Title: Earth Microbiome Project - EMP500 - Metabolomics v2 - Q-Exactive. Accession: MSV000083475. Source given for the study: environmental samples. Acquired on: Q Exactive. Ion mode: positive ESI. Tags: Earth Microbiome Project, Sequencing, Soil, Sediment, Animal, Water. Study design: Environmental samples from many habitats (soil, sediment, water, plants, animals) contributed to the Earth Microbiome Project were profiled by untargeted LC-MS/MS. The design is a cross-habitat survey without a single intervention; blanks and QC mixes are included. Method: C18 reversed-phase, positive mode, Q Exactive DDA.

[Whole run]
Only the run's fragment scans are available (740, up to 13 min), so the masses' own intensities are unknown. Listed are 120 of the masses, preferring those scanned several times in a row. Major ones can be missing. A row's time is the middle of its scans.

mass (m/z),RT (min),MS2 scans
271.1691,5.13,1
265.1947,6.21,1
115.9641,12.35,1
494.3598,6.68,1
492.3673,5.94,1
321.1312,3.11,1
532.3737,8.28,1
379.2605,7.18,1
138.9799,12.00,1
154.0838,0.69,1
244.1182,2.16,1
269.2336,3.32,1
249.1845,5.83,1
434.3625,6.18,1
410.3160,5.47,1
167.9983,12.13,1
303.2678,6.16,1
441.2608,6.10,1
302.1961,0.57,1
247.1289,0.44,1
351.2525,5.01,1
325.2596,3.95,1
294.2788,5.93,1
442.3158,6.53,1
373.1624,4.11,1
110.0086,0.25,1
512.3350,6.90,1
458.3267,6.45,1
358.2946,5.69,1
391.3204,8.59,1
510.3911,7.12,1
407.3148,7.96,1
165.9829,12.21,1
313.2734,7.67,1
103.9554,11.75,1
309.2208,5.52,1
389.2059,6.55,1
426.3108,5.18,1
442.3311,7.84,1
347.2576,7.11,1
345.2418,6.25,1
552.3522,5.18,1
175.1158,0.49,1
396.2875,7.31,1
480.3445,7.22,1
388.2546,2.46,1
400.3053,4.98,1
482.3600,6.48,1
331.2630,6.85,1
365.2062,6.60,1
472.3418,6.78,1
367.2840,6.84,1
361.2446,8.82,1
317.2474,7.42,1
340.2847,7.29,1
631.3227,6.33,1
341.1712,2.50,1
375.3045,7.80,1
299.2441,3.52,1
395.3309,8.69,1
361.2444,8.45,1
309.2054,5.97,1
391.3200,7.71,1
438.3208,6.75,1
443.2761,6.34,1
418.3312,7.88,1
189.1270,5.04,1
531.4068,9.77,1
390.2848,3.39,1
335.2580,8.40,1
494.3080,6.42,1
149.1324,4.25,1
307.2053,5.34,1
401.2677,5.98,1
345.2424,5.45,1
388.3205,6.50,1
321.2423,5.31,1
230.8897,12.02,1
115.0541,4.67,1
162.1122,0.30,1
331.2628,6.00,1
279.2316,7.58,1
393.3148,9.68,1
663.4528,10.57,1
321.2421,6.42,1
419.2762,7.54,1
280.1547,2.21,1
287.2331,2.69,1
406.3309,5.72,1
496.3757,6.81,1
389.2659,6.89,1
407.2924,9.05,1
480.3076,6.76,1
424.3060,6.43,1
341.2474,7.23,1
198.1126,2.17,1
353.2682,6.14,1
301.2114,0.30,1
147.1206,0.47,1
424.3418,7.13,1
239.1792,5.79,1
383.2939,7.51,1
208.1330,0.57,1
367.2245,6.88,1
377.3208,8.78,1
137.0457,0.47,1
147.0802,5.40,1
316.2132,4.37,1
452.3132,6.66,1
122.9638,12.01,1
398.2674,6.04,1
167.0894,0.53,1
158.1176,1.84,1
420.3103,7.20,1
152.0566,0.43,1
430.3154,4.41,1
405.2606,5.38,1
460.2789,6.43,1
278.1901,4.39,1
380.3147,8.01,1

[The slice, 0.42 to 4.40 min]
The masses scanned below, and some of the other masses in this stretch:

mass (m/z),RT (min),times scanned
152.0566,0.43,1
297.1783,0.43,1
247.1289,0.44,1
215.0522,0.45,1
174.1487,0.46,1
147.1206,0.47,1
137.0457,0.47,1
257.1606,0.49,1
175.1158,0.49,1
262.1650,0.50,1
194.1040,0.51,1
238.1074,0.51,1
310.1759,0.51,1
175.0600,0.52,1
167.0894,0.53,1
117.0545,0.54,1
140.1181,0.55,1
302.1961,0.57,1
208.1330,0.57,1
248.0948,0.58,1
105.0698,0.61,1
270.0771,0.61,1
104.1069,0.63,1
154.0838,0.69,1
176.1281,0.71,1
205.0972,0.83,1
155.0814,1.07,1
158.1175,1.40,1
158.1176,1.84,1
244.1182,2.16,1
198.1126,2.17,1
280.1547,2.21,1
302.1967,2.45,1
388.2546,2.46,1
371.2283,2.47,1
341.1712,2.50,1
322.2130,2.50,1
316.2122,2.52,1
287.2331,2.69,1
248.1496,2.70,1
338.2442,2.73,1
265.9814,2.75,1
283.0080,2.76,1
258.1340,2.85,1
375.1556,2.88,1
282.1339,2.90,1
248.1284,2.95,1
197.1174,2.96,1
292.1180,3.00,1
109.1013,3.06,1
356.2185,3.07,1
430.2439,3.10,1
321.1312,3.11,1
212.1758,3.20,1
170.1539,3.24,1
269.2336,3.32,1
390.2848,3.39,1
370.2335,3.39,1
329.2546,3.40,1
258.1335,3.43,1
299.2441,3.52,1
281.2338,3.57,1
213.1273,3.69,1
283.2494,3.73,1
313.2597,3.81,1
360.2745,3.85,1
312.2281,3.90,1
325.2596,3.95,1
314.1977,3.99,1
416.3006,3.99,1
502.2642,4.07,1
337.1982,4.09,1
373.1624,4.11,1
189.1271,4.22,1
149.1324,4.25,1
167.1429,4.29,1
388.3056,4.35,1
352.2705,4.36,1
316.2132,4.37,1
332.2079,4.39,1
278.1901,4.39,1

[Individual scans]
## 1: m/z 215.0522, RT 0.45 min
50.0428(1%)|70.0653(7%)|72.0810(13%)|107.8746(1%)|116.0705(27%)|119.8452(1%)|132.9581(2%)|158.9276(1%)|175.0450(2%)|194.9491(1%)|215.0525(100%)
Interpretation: Unknown.

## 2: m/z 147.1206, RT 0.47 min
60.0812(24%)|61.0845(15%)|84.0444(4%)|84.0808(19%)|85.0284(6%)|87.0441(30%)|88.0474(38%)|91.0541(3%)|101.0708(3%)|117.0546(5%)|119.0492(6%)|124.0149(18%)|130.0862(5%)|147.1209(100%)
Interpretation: Ion formula C7H16NO2+; adduct and structure open. The selected precursor is its M+1 isotope peak.

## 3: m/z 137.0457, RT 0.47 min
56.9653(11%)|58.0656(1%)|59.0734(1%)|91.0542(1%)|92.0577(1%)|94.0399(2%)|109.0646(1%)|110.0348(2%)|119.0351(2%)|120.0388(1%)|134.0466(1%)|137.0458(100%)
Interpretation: Likely formula C5H4N4O ([M+H]+, ion C5H5N4O+).

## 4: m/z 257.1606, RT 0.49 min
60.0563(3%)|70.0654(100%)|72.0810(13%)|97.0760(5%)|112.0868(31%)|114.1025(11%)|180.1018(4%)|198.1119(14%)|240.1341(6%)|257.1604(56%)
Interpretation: Ion formula C11H21N4O3+; adduct and structure open. (p = 0.96).
Peak assignments: 257.1604: C11H21N4O3+ (precursor) | 240.1341: C11H18N3O3+ | 198.1119: C10H16NO3+ | 114.1025: C5H12N3+ | 112.0868: C5H10N3+ | 97.0760: C5H9N2+ | 72.0810: C4H10N+ | 70.0654: C4H8N+

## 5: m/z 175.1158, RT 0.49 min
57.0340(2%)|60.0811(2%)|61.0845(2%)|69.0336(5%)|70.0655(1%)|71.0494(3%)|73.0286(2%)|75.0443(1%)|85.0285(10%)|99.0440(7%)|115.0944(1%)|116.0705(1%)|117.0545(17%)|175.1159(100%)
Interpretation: Small ions: 71.0494 C4H7O+.

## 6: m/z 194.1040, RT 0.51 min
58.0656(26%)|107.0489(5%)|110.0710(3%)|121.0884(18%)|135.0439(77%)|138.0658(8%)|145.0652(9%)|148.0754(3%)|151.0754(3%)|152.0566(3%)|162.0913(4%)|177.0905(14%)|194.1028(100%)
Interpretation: Ion formula C8H12N5O+; adduct and structure open.

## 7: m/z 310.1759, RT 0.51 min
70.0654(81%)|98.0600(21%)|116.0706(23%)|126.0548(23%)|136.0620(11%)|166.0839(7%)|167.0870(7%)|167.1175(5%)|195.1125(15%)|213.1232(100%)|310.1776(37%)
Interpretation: [M+H]+ of C15H23N3O4; probably Pro-Pro-Pro, O=C(O)C1CCCN1C(=O)C1CCCN1C(=O)C1CCCN1 or a near isomer. (p = 0.78).
Peak assignments: 310.1776: C15H24N3O4+ (precursor) | 213.1232: C10H17N2O3+ | 195.1125: C10H15N2O2+ | 167.1175: C9H15N2O+ | 126.0548: C6H8NO2+ | 116.0706: C5H10NO2+ | 98.0600: C5H8NO+ | 70.0654: C4H8N+

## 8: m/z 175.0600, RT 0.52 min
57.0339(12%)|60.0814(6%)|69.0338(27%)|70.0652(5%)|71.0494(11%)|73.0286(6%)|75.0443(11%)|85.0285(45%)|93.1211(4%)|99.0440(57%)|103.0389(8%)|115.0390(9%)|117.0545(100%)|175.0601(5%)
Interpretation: Ion formula C7H11O5+; adduct and structure open. (p = 0.99).
Peak assignments: 175.0601: C7H11O5+ (precursor) | 117.0545: C5H9O3+ | 115.0390: C5H7O3+ | 103.0389: C4H7O3+ | 99.0440: C5H7O2+ | 85.0285: C4H5O2+ | 75.0443: C3H7O2+ | 73.0286: C3H5O2+ | 71.0494: C4H7O+ | 69.0338: C4H5O+ | 57.0339: C3H5O+

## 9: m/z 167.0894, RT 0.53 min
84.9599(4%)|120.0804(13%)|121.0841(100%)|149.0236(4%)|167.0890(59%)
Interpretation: Ion formula C9H12NO2+; adduct and structure open. The selected precursor is its M+1 isotope peak.

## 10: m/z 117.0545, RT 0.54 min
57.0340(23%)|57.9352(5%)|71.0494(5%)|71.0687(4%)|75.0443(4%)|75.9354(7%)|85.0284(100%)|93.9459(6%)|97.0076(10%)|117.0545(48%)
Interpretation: Ion formula C5H9O3+; adduct and structure open. (p = 1.00).
Possible structures for C5H8O3 [M+H]+ (probability): Methyl acetoacetate, COC(=O)CC(C)=O 0.10 | none of these 0.90
Peak assignments: 117.0545: C5H9O3+ (precursor) | 85.0284: C4H5O2+ | 75.0443: C3H7O2+ | 71.0494: C4H7O+ | 57.0340: C3H5O+

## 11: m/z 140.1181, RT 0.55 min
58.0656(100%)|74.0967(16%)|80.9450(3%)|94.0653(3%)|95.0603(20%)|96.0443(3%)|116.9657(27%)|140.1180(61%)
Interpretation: Ion formula C7H14N3+; adduct and structure open. (p = 1.00).
Peak assignments: 140.1180: C7H14N3+ (precursor) | 95.0603: C5H7N2+ | 74.0967: C4H12N+ | 58.0656: C3H8N+

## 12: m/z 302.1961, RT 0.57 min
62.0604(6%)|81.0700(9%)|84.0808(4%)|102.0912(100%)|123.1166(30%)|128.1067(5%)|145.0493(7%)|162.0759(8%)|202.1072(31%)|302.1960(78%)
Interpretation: [M+H]+ of C15H27NO5; a weak lead is CC1(C)CC(OC(=O)CCC(=O)O)CC(C)(C)N1CCO or something close to it. (p = 0.51).
Peak assignments: 302.1960: C15H28NO5+ (precursor) | 202.1072: C9H16NO4+ | 162.0759: C6H12NO4+ | 145.0493: C6H9O4+ | 128.1067: C7H14NO+ | 123.1166: C9H15+ | 102.0912: C5H12NO+ | 81.0700: C6H9+ | 62.0604: C2H8NO+

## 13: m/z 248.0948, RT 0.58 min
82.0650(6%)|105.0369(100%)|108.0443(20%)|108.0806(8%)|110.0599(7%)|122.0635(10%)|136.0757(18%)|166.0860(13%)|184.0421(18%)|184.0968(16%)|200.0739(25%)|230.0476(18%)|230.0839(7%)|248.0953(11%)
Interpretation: Ion formula probably C10H18NO4S+. (p = 0.60).
Peak assignments: 248.0953: C10H18NO4S+ (precursor) | 230.0839: C10H16NO3S+ | 200.0739: C9H14NO2S+ | 184.0968: C9H14NO3+ | 184.0421: C8H10NO2S+ | 166.0860: C9H12NO2+ | 136.0757: C8H10NO+ | 122.0635: C4H12NOS+ | 110.0599: C6H8NO+ | 108.0806: C7H10N+ | 108.0443: C6H6NO+ | 105.0369: C4H9OS+ | 82.0650: C5H8N+

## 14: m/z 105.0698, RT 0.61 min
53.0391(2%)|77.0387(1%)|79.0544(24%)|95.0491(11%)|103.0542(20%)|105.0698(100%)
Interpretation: Ion formula C8H9+; adduct and structure open.

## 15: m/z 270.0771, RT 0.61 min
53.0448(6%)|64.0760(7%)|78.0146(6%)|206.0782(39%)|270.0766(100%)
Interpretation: Ion formula probably C10H17NNaO4S+. (p = 0.53).
Possible structures for C10H17NO4S [M+Na]+ (probability): CC(CS(C)=O)C(=O)N1CCCC1C(=O)O 0.12 | none of these 0.88
Peak assignments: 270.0766: C10H17NNaO4S+ (precursor) | 206.0782: C9H13NNaO3+

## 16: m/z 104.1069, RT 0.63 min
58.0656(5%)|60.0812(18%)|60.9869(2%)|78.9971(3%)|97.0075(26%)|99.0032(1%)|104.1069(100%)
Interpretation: Ion formula C5H14NO+; adduct and structure open.

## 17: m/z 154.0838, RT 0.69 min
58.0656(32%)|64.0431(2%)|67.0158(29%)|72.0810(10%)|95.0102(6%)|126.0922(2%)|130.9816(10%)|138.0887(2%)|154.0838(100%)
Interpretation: Likely formula C6H13NO2 ([M+Na]+, ion C6H13NNaO2+). (p = 0.79).
Possible structures for C6H13NO2 [M+Na]+ (probability): Alanine betaine, CC(C(=O)[O-])[N+](C)(C)C 0.18 | none of these 0.82
Peak assignments: 154.0838: C6H13NNaO2+ (precursor) | 95.0102: C3H4NaO2+ | 72.0810: C4H10N+ | 67.0158: C2H4NaO+ | 58.0656: C3H8N+

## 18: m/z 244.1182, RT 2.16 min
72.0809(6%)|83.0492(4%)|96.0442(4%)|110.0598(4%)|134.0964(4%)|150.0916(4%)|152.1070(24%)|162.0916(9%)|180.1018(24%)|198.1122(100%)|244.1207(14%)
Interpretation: Likely formula C11H17NO5 ([M+H]+, ion C11H18NO5+). (p = 0.78). Class: Carboxylic acids and derivatives.
Possible structures for C11H17NO5 [M+H]+ (probability): CC(C)C(NC(=O)CC=CCC(=O)O)C(=O)O (in silico) 0.17 | none of these 0.83
Peak assignments: 244.1207: C11H18NO5+ (precursor) | 198.1122: C10H16NO3+ | 180.1018: C10H14NO2+ | 162.0916: C10H12NO+ | 152.1070: C9H14NO+ | 150.0916: C9H12NO+ | 134.0964: C9H12N+ | 110.0598: C6H8NO+ | 96.0442: C5H6NO+ | 72.0809: C4H10N+

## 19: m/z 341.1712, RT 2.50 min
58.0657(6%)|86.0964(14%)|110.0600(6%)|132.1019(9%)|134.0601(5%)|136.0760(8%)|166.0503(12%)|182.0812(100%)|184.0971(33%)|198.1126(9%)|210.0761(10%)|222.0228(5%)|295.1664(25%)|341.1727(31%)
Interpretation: Candidate ion formulas, none certain: C16H25N2O6+, score 0.33. Mass differences fit CH2O2 to 295.1664. Small ions: 136.0760 C8H10NO+, 132.1019 C6H14NO2+, 110.0600 C6H8NO+, 86.0964 C5H12N+.

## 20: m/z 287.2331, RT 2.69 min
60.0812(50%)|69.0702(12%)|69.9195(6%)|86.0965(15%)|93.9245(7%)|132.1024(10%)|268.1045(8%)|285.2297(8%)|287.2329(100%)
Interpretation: Ion formula probably C15H31N2O3+. (p = 0.79).
Peak assignments: 132.1024: C6H14NO2+ | 86.0965: C5H12N+ | 69.0702: C5H9+ | 60.0812: C3H10N+

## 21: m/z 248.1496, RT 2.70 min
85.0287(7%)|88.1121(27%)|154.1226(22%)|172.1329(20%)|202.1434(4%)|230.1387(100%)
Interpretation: Ion formula probably C11H22NO5+. (p = 0.88).
Peak assignments: 230.1387: C11H20NO4+ | 202.1434: C10H20NO3+ | 172.1329: C9H18NO2+ | 154.1226: C9H16NO+ | 88.1121: C5H14N+ | 85.0287: C4H5O2+

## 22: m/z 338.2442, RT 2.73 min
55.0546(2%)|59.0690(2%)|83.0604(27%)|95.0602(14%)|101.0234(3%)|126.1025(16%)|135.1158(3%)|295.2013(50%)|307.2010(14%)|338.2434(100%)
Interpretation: Candidate ion formulas, none certain: C18H32N3O3+, score 0.46. Mass differences fit CH5N to 307.2010. Small ions: 126.1025 C6H12N3+, 101.0234 C4H5O3+, 95.0602 C5H7N2+, 83.0604 C4H7N2+.

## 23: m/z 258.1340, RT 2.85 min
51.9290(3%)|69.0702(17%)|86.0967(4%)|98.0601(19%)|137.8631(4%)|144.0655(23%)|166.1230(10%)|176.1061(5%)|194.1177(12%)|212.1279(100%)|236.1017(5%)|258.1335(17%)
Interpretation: Likely formula C12H19NO5 ([M+H]+, ion C12H20NO5+). (p = 0.81).
Peak assignments: 258.1335: C12H20NO5+ (precursor) | 212.1279: C11H18NO3+ | 194.1177: C11H16NO2+ | 176.1061: C11H14NO+ | 166.1230: C10H16NO+ | 144.0655: C6H10NO3+ | 98.0601: C5H8NO+ | 86.0967: C5H12N+ | 69.0702: C5H9+

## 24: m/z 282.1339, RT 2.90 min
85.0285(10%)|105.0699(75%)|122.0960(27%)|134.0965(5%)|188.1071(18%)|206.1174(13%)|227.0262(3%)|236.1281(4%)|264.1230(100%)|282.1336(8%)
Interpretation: Level 3: related to the [M+H]+ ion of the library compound, O=C(O)C(O)C(O)C(O)C(O)CNCCc1ccccc1, with -H2O (-18.0106 Da). (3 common, 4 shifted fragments) That gives C14H20NO5+. Probably water lost: an anhydro form, or an in-source dehydration ion of the same compound; the site is not known. The scaffold is a hypothesis.
Peak assignments: 282.1336: C14H20NO5+ (precursor) | 264.1230: C14H18NO4+ | 236.1281: C13H18NO3+ | 206.1174: C12H16NO2+ | 188.1071: C12H14NO+ | 134.0965: C9H12N+ | 122.0960: C8H12N+ | 105.0699: C8H9+

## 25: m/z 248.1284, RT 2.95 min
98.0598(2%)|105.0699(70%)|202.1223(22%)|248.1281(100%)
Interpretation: Likely formula C14H17NO3 ([M+H]+, ion C14H18NO3+). (p = 0.83).
Possible structures for C14H17NO3 [M+H]+ (probability): 1-(3-phenylpropanoyl)pyrrolidine-2-carboxylic acid, O=C(O)C1CCCN1C(=O)CCc1ccccc1 0.10 | none of these 0.90
Peak assignments: 248.1281: C14H18NO3+ (precursor) | 202.1223: C13H16NO+ | 105.0699: C8H9+

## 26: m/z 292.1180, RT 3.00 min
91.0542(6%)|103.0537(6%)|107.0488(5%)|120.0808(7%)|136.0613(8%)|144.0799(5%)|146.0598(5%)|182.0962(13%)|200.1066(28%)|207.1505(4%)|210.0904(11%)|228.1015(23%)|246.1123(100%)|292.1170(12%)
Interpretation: Likely formula C15H17NO5 ([M+H]+, ion C15H18NO5+). (p = 0.78). Class: Carboxylic acids and derivatives.
Possible structures (probability): O=C(O)CCCC(NC(Cc1ccccc1)C(=O)O)C(=O)O as [M+H-H2O]+ (in silico) 0.07 | O=C(O)CC=CCC(=O)NC(Cc1ccccc1)C(=O)O as [M+H]+ (in silico) 0.04 | O=C(O)C1CCN(C(Cc2ccccc2)C(=O)O)C(=O)C1 as [M+H]+ (in silico) 0.03 | none of these 0.86
Peak assignments: 292.1170: C15H18NO5+ (precursor) | 246.1123: C14H16NO3+ | 228.1015: C14H14NO2+ | 210.0904: C14H12NO+ | 200.1066: C13H14NO+ | 182.0962: C13H12N+ | 146.0598: C9H8NO+ | 144.0799: C10H10N+ | 136.0613: C4H10NO4+ | 120.0808: C8H10N+ | 107.0488: C7H7O+ | 103.0537: C8H7+ | 91.0542: C7H7+

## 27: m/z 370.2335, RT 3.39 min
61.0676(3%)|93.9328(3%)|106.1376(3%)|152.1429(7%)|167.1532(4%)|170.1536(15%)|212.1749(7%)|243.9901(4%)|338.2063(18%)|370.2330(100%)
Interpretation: Ion formula probably C18H32N3O5+. (p = 0.70).
Peak assignments: 370.2330: C18H32N3O5+ (precursor) | 338.2063: C17H28N3O4+ | 212.1749: C11H22N3O+ | 170.1536: C10H20NO+ | 167.1532: C10H19N2+ | 152.1429: C10H18N+

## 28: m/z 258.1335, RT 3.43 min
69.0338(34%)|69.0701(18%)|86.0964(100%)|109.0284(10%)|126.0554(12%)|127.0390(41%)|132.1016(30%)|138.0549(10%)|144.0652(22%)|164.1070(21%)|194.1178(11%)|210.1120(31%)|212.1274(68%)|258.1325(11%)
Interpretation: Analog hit: 2-(3-carboxypropanoylamino)-3-methylpentanoic acid | CCC(C)C(N=C(O)CCC(=O)O)C(=O)O | [M+H]+ | delta +26.0157 | +C2H2. (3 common, 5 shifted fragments) Likely C12H19NO5, observed as [M+H]+. Treat the relationship as a lead only.
Peak assignments: 258.1325: C12H20NO5+ (precursor) | 212.1274: C11H18NO3+ | 194.1178: C11H16NO2+ | 144.0652: C6H10NO3+ | 132.1016: C6H14NO2+ | 127.0390: C6H7O3+ | 126.0554: C6H8NO2+ | 86.0964: C5H12N+ | 69.0701: C5H9+

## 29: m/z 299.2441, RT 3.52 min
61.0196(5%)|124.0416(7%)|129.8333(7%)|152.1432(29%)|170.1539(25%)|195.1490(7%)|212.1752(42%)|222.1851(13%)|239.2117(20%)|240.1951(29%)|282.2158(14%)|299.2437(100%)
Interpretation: Likely formula C15H30N4O2 ([M+H]+, ion C15H31N4O2+). (p = 0.94).
Peak assignments: 299.2437: C15H31N4O2+ (precursor) | 240.1951: C14H26NO2+ | 239.2117: C14H27N2O+ | 222.1851: C14H24NO+ | 212.1752: C11H22N3O+ | 195.1490: C11H19N2O+ | 170.1539: C10H20NO+ | 152.1432: C10H18N+

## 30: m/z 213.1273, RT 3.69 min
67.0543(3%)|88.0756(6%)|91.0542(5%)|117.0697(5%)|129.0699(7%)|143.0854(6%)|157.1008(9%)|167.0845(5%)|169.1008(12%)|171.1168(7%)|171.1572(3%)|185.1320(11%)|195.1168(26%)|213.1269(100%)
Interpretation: Ion formula C15H17O+; adduct and structure open. (p = 1.00).
Peak assignments: 213.1269: C15H17O+ (precursor) | 195.1168: C15H15+ | 185.1320: C14H17+ | 171.1168: C13H15+ | 169.1008: C13H13+ | 167.0845: C13H11+ | 157.1008: C12H13+ | 143.0854: C11H11+ | 129.0699: C10H9+ | 117.0697: C9H9+ | 91.0542: C7H7+ | 67.0543: C5H7+

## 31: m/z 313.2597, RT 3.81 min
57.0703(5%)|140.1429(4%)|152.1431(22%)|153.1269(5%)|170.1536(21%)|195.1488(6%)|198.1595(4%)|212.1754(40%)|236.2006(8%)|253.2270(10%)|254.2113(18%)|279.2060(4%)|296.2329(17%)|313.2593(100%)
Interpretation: Likely formula C16H32N4O2 ([M+H]+, ion C16H33N4O2+). (p = 0.95).
Peak assignments: 313.2593: C16H33N4O2+ (precursor) | 296.2329: C16H30N3O2+ | 254.2113: C15H28NO2+ | 253.2270: C15H29N2O+ | 236.2006: C15H26NO+ | 212.1754: C11H22N3O+ | 198.1595: C10H20N3O+ | 195.1488: C11H19N2O+ | 170.1536: C10H20NO+ | 153.1269: C10H17O+ | 152.1431: C10H18N+ | 140.1429: C9H18N+ | 57.0703: C4H9+

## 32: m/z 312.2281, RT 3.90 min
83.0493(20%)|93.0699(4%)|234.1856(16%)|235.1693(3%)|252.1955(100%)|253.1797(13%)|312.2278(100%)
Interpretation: Candidate ion formulas, none certain: C16H30N3O3+, score 0.86. Top candidate: [M+H]+ of C16H29N3O3. Assuming C16H30N3O3+: assigned product ions: 253.1797 C15H25O3+, 252.1955 C15H26NO2+, 234.1856 C15H24NO+, 83.0493 C5H7O+.

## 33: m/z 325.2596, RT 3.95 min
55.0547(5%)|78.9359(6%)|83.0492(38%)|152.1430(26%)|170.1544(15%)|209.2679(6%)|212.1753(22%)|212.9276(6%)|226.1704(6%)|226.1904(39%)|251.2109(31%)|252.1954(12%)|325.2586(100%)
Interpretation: Ion formula probably C17H33N4O2+. (p = 0.67).
Peak assignments: 325.2586: C17H33N4O2+ (precursor) | 252.1954: C15H26NO2+ | 251.2109: C15H27N2O+ | 226.1904: C12H24N3O+ | 212.1753: C11H22N3O+ | 170.1544: C10H20NO+ | 152.1430: C10H18N+ | 83.0492: C5H7O+ | 55.0547: C4H7+

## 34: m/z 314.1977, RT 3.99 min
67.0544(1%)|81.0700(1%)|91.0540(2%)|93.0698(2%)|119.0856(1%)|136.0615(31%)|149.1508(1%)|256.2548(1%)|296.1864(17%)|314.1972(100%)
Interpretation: Likely formula C17H23N5O ([M+H]+, ion C17H24N5O+). (p = 0.72).
Possible structures for C17H23N5O [M+H]+ (probability): CC(Nc1ncc(C#N)c(N)n1)C12CC3CC(CC(O)(C3)C1)C2 0.22 | CC1CCC(Nc2nc(NC34CC(C3)C4)ncc2C#N)CC1O 0.04 | none of these 0.74
Peak assignments: 314.1972: C17H24N5O+ (precursor) | 296.1864: C17H22N5+ | 136.0615: C5H6N5+ | 93.0698: C7H9+ | 91.0540: C7H7+ | 81.0700: C6H9+ | 67.0544: C5H7+

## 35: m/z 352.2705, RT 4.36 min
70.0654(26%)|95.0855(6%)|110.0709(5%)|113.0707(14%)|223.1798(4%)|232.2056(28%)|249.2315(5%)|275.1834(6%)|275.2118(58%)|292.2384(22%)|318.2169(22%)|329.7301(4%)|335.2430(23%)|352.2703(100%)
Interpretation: Ion formula probably C18H34N5O2+. (p = 0.77).
Peak assignments: 352.2703: C18H34N5O2+ (precursor) | 335.2430: C18H31N4O2+ | 292.2384: C17H30N3O+ | 275.2118: C17H27N2O+ | 249.2315: C16H29N2+ | 232.2056: C16H26N+ | 223.1798: C13H23N2O+ | 113.0707: C5H9N2O+ | 110.0709: C5H8N3+ | 95.0855: C7H11+ | 70.0654: C4H8N+

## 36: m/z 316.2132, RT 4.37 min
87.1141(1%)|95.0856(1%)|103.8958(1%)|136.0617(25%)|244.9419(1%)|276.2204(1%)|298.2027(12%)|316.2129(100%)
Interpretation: Formula only (level 4): C17H25N5O, [M+H]+.
Peak assignments: 316.2129: C17H26N5O+ (precursor) | 298.2027: C17H24N5+ | 136.0617: C5H6N5+ | 95.0856: C7H11+

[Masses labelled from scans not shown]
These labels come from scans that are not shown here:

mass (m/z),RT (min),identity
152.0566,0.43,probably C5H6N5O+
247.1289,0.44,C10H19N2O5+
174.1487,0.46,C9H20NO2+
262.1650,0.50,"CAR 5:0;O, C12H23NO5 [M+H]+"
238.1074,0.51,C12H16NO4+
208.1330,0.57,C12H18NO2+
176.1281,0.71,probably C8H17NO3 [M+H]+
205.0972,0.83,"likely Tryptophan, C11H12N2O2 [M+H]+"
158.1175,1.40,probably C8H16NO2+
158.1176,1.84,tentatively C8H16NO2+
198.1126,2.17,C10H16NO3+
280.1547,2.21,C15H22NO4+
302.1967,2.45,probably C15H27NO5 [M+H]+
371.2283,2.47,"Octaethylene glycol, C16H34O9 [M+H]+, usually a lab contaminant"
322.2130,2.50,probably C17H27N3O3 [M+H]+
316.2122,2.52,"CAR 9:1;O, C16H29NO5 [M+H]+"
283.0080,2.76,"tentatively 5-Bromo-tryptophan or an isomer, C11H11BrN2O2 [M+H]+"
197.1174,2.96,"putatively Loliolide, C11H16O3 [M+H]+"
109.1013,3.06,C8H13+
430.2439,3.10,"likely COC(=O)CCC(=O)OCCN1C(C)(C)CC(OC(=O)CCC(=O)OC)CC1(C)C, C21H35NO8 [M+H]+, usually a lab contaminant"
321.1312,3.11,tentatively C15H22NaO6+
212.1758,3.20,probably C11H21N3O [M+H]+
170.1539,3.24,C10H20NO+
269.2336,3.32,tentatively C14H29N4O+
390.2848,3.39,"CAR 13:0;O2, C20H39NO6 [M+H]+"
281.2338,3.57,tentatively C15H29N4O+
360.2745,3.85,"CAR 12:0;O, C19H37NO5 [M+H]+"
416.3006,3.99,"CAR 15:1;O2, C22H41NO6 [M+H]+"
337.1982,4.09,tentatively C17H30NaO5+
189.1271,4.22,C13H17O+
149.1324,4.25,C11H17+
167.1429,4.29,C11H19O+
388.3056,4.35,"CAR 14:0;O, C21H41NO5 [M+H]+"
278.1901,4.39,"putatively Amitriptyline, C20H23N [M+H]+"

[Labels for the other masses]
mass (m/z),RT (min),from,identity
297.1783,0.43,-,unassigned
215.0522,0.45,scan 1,unassigned
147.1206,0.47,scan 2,perhaps an isotope peak of C7H16NO2+
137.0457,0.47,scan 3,probably C5H4N4O [M+H]+
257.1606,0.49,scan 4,C11H21N4O3+
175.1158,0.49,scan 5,unassigned
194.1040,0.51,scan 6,probably C8H12N5O+
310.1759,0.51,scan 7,"likely Pro-Pro-Pro or an isomer, C15H23N3O4 [M+H]+"
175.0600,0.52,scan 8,C7H11O5+
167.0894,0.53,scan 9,perhaps an isotope peak of C9H12NO2+
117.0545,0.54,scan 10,C5H9O3+
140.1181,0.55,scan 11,C7H14N3+
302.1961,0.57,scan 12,"tentatively CC1(C)CC(OC(=O)CCC(=O)O)CC(C)(C)N1CCO or an isomer, C15H27NO5 [M+H]+, usually a lab contaminant"
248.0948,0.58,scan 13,tentatively C10H18NO4S+
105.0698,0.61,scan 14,probably C8H9+
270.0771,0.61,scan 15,tentatively C10H17NNaO4S+
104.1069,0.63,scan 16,probably C5H14NO+
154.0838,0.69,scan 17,probably C6H13NO2 [M+Na]+
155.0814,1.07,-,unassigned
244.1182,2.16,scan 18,probably C11H17NO5 [M+H]+
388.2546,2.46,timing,"probably [M+NH4]+ of the molecule that gives 371.2283 (Octaethylene glycol), usually a lab contaminant"
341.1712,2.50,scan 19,unassigned
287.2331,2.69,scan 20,tentatively C15H31N2O3+
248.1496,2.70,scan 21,tentatively C11H22NO5+
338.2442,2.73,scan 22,unassigned
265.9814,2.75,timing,probably [M+H-NH3]+ of the molecule that gives 283.0080 (tentatively 5-Bromo-tryptophan or an isomer)
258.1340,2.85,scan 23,probably C12H19NO5 [M+H]+
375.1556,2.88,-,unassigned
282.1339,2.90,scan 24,C14H20NO5+
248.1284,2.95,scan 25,probably C14H17NO3 [M+H]+
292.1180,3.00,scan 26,probably C15H17NO5 [M+H]+
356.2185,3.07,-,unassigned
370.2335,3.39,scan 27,tentatively C18H32N3O5+
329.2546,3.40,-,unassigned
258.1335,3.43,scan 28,probably C12H19NO5 [M+H]+
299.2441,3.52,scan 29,probably C15H30N4O2 [M+H]+
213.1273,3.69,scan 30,C15H17O+
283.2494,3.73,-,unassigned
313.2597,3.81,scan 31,probably C16H32N4O2 [M+H]+
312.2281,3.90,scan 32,unassigned
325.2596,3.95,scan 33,tentatively C17H33N4O2+
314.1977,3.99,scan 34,probably C17H23N5O [M+H]+
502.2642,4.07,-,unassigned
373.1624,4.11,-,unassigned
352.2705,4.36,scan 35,tentatively C18H34N5O2+
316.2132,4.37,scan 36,probably C17H25N5O [M+H]+
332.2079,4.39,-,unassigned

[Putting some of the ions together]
- At 2.47 min, 2 masses probably come from one molecule, Octaethylene glycol (C16H34O9), usually a lab contaminant: 371.2283 [M+H]+ and 388.2546 [M+NH4]+.
- At 2.76 min, 2 masses probably come from one molecule, tentatively 5-Bromo-tryptophan or an isomer (C11H11BrN2O2): 283.0080 [M+H]+ and 265.9814 [M+H-NH3]+.